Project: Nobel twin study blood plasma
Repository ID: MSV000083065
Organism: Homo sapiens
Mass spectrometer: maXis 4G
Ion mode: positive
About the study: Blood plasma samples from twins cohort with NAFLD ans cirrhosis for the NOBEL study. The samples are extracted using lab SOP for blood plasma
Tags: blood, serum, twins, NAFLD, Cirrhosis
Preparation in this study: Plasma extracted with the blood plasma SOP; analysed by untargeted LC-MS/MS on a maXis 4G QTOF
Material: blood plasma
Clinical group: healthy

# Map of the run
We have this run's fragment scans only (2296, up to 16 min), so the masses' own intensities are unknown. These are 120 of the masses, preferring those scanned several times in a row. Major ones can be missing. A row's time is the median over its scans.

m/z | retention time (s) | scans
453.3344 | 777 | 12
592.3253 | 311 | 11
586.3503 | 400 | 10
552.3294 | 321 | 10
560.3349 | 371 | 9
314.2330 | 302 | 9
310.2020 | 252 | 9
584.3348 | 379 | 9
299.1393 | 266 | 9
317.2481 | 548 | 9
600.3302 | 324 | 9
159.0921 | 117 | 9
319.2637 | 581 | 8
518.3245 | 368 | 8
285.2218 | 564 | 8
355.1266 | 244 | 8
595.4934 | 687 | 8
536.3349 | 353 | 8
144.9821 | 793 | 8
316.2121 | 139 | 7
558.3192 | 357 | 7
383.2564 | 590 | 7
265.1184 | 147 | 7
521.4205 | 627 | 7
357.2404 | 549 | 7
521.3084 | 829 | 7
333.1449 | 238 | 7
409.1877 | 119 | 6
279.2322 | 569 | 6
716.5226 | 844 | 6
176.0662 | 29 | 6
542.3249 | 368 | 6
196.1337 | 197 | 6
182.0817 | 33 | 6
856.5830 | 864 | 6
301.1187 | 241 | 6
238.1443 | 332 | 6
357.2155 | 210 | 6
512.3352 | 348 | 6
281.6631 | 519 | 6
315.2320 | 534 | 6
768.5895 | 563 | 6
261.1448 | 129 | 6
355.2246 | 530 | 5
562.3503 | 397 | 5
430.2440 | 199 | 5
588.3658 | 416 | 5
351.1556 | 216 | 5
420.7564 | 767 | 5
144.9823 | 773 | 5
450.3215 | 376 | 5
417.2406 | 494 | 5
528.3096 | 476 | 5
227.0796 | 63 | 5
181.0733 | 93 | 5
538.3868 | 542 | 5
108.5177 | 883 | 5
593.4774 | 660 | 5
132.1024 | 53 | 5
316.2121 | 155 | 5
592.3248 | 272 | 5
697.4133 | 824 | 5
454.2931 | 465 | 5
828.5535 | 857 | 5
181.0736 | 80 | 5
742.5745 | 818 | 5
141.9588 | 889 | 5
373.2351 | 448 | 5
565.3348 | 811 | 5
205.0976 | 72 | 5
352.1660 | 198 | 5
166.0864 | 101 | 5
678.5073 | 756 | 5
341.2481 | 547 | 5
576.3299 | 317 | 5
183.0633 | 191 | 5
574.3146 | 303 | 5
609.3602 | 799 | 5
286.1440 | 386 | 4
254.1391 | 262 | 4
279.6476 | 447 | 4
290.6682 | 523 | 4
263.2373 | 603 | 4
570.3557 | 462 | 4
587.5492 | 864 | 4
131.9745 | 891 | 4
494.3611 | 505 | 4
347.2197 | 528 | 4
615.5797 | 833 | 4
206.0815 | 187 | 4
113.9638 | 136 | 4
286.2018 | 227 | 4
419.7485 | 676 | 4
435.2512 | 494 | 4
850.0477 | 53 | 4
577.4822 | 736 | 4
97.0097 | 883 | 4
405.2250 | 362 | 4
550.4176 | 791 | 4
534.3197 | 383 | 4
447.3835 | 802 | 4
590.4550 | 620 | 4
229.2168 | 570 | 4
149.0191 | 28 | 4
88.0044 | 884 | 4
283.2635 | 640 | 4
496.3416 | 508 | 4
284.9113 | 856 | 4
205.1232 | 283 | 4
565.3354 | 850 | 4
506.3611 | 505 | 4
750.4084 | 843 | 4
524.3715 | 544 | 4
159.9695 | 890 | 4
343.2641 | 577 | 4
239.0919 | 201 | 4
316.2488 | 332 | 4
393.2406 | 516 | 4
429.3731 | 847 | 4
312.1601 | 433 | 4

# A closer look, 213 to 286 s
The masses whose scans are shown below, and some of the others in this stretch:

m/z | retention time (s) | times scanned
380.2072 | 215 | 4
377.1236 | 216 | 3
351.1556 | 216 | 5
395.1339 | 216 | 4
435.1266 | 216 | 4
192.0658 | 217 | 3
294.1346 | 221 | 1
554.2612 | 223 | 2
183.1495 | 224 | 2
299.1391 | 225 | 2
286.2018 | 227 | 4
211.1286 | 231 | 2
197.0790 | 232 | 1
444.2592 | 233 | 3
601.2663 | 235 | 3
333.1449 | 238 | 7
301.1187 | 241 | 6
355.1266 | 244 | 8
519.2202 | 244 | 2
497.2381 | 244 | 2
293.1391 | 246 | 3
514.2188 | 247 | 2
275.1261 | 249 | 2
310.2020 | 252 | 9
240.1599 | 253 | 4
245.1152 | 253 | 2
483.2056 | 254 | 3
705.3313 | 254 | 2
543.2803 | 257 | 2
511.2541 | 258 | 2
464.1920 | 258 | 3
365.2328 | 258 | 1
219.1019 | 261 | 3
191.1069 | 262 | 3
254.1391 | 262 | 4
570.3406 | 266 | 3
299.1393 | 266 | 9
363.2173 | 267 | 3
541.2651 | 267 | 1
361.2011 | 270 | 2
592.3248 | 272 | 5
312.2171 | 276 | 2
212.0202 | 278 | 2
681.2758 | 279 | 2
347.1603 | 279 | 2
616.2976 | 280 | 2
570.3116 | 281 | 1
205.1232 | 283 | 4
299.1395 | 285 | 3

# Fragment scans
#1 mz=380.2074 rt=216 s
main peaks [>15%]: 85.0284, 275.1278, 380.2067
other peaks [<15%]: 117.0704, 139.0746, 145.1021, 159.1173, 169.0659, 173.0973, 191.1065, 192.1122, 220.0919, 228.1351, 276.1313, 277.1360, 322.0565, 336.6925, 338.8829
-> Composition C20H30NO6+; not identified further. Estimated probability 1.00.

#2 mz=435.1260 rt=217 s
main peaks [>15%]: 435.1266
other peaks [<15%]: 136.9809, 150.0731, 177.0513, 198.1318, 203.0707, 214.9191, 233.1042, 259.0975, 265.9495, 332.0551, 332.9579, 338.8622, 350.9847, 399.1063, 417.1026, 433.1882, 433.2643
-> Best ion formula, uncertain: C19H24NaO10+. A better scan would help confirm this.

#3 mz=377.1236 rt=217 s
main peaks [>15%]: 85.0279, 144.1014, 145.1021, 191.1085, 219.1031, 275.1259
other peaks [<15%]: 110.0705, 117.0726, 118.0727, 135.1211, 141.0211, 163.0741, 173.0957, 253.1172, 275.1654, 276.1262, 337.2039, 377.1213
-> Best ion formula, uncertain: C19H21O8+. Another ion of the same compound would help confirm this.

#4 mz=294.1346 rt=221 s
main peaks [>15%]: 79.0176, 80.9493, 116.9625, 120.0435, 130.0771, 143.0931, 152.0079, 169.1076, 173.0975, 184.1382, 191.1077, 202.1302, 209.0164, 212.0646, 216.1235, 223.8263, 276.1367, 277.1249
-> Low-mass fragments fit 143.0931 C5H11N4O+, 79.0176 C5H3O+.

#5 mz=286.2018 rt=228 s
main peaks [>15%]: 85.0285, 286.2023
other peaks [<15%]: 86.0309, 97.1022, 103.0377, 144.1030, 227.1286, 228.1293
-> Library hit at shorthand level: CAR 8:1 | C15H27NO4 | [M+H]+. Belongs to acylcarnitine.

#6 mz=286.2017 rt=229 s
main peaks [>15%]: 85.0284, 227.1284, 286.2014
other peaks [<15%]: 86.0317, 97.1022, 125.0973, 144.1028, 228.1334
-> Composition C15H28NO4+; not identified further. Estimated probability 1.00. Class: Fatty Acyls.

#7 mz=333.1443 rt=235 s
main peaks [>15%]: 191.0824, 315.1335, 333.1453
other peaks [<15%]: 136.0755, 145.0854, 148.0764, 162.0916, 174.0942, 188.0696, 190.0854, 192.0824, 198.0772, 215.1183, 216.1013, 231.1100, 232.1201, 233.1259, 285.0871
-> Ion C17H21N2O5+, likely [M+H]+ of C17H20N2O5; structure open. Estimated probability 0.73.

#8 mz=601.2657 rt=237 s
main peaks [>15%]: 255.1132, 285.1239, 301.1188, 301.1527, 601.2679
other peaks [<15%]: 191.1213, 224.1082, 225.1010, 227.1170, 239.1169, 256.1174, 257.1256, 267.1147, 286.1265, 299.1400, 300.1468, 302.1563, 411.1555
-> Ion C33H37N4O7+, likely [M+H]+ of C33H36N4O7; structure open. Estimated probability 0.95.

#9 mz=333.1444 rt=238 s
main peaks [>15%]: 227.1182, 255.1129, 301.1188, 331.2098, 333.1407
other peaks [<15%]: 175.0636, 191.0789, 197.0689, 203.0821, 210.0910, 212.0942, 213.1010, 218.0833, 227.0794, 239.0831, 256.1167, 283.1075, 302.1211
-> Ion C17H21N2O5+, likely [M+H]+ of C17H20N2O5; structure open. Estimated probability 0.92.

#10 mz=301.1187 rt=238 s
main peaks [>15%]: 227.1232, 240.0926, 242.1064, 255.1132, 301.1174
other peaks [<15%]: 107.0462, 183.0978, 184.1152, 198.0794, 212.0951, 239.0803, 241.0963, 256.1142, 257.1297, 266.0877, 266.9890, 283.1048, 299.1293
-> Composition C16H17N2O4+; not identified further. Estimated probability 0.96.

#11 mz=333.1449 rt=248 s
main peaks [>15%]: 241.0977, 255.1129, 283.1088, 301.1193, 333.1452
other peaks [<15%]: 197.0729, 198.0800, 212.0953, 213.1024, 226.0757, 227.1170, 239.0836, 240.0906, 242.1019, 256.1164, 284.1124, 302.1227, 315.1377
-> Ion C17H21N2O5+, likely [M+H]+ of C17H20N2O5; structure open. Estimated probability 0.95.

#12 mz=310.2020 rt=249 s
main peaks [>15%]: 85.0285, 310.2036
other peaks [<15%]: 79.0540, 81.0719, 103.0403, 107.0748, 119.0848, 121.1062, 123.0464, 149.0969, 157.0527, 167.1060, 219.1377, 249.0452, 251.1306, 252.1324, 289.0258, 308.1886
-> Composition C17H28NO4+; not identified further. Estimated probability 0.91. Class: Fatty Acyls.

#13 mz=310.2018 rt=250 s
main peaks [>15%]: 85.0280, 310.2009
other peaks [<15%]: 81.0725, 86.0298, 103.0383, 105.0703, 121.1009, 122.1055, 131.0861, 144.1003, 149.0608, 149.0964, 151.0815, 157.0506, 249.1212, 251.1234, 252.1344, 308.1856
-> Composition C17H28NO4+; not identified further. Estimated probability 1.00. Class: Fatty Acyls.

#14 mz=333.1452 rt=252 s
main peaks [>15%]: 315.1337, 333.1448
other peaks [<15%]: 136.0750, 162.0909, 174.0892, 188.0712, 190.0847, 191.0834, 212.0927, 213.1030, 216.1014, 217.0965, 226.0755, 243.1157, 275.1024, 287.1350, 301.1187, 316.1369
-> Best ion formula, uncertain: C17H21N2O5+. Estimated probability 0.55.

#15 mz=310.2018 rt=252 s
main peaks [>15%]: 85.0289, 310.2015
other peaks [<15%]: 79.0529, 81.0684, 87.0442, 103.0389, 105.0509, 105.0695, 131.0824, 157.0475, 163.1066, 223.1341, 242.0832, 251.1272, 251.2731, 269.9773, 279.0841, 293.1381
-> Composition C17H28NO4+; not identified further. Estimated probability 0.99. Class: Fatty Acyls.

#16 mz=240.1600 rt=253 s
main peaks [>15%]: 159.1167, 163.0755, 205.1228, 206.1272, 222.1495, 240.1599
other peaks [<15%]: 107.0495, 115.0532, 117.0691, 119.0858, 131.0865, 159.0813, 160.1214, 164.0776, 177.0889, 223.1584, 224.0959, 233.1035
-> Composition C13H22NO3+; not identified further. Estimated probability 1.00.

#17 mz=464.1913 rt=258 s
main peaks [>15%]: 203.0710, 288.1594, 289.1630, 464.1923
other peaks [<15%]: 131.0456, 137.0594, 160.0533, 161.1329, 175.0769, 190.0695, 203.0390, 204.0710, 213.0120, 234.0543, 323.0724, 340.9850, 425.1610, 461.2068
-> Ion C23H30NO9+, likely [M+H]+ of C23H29NO9; structure open. Estimated probability 0.93. Class: Organooxygen compounds.
Structure candidates for C23H29NO9 [M+H]+, most likely first:
  COc1cc(C=CC=CC(=O)N2CCCCC2)ccc1OC1OC(C(=O)O)C(O)C(O)C1O (in silico): 21%
  COc1ccc(C=CC=CC(=O)N2CCCCC2)cc1OC1OC(C(=O)O)C(O)C(O)C1O (in silico): 3%
  none of these: 76%

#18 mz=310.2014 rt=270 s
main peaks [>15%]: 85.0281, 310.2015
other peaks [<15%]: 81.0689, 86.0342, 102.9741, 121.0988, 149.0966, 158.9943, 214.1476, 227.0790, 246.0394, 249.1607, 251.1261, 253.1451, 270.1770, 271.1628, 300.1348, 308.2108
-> Composition C17H28NO4+; not identified further. Estimated probability 0.99. Class: Fatty Acyls.

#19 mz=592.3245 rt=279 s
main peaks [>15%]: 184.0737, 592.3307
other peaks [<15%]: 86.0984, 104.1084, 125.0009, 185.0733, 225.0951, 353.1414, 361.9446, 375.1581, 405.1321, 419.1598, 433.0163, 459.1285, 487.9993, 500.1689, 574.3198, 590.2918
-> Ion C28H51NO10P+, likely [M+H]+ of C28H50NO10P; structure open. Estimated probability 0.74.
Structure candidates for C28H50NO10P [M+H]+, most likely first:
  2-(prostaglandin H2)-glycero-3-phosphocholine, CCCCCC(O)C=CC1C2CC(OO2)C1CC=CCCCC(=O)OC(CO)COP(=O)([O-])OCC[N+](C)(C)C: 37%
  2-(prostaglandin E2)-glycero-3-phosphocholine, CCCCCC(O)C=CC1C(O)CC(=O)C1CC=CCCCC(=O)OC(CO)COP(=O)([O-])OCC[N+](C)(C)C: 36%
  none of these: 27%

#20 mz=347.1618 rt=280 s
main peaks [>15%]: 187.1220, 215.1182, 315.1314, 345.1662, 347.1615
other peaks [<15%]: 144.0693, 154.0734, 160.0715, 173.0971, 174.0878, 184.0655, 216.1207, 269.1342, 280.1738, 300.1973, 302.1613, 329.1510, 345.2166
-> Ion C18H23N2O5+, likely [M+H]+ of C18H22N2O5; structure open. A better scan would help confirm this. Estimated probability 0.74.
Structure candidates for C18H22N2O5 [M+H]+, most likely first:
  CCOC(=O)n1cc(CCNC(C)=O)c2cc(OC)c(C(C)=O)cc21: 28%
  none of these: 72%

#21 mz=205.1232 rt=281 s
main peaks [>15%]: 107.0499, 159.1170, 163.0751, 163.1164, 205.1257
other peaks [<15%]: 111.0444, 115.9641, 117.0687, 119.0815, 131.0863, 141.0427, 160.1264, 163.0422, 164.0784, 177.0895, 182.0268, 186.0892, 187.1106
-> Ranked ion formulas (unconfirmed): C13H17O2+, score 0.84. Precursor loses C3H6 to 163.0751, CH2O2 to 159.1170. Low-mass fragments fit 159.1170 C12H15+, 131.0863 C10H11+, 107.0499 C7H7O+.

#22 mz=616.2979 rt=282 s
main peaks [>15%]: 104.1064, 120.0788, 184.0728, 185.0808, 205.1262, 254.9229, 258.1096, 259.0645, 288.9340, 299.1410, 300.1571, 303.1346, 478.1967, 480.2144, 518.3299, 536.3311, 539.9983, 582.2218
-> Precursor loses HPO3 to 536.3311. Low-mass fragments fit 104.1064 C5H14NO+. Possible markers: 104.1064 (choline).

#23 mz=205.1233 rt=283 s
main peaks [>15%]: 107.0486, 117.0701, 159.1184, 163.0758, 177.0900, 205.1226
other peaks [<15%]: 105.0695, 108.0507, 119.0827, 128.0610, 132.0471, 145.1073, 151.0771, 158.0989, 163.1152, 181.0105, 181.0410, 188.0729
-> Best ion formula, uncertain: C13H17O2+. A better scan would help confirm this. Estimated probability 0.68.

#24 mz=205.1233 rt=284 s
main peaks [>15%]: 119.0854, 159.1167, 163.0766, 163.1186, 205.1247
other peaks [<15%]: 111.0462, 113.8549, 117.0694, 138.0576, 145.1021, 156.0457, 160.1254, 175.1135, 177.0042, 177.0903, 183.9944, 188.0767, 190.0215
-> Likely 2-Hydroxyibuprofen, CC(C(=O)O)c1ccc(CC(C)(C)O)cc1 (C13H18O3, [M+H-H2O]+). Estimated probability 0.86. Class: Phenylpropanoic acids. A better scan would help confirm this.
Structure candidates for C13H18O3 [M+H-H2O]+, most likely first:
  2-Hydroxyibuprofen, CC(C(=O)O)c1ccc(CC(C)(C)O)cc1: 86%
  1-Hydroxyibuprofen, CC(C(=O)O)c1ccc(C(O)C(C)C)cc1: 3%
  none of these: 11%

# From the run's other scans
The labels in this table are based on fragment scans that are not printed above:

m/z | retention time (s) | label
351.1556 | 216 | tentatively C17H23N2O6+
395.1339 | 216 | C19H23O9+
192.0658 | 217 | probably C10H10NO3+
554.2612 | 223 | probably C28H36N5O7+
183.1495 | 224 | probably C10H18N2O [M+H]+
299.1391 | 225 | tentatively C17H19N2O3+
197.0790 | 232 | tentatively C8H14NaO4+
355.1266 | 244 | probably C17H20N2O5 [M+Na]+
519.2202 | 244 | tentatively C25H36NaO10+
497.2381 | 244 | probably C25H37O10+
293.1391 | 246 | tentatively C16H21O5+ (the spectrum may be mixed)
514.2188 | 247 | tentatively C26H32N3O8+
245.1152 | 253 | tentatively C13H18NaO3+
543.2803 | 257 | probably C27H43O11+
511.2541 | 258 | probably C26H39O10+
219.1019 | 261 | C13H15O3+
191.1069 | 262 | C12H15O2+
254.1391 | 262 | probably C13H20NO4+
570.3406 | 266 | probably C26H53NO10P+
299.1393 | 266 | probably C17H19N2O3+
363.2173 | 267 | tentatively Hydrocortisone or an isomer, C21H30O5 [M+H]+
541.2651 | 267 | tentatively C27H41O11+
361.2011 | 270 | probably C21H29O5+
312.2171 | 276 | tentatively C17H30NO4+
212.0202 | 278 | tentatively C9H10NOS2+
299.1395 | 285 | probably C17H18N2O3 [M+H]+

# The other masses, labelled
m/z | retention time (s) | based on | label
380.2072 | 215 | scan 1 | C20H30NO6+
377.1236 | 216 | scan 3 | tentatively C19H21O8+
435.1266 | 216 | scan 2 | tentatively C19H24NaO10+
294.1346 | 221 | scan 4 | unlabelled
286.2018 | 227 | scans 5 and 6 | putatively CAR 8:1, C15H27NO4 [M+H]+
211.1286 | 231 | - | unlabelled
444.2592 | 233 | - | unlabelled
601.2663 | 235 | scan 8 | probably C33H36N4O7 [M+H]+
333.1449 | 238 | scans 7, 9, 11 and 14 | probably C17H20N2O5 [M+H]+
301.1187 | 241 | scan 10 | C16H17N2O4+
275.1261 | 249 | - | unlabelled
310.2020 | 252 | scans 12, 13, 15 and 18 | C17H28NO4+
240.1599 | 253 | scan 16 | C13H22NO3+
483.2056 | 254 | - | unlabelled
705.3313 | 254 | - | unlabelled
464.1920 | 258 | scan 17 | probably C23H29NO9 [M+H]+
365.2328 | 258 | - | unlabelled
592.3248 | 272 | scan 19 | probably C28H50NO10P [M+H]+
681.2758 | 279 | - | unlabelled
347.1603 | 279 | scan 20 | probably C18H22N2O5 [M+H]+
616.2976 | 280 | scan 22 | unlabelled
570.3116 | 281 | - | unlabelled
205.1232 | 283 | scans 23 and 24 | likely 2-Hydroxyibuprofen, C13H18O3 [M+H-H2O]+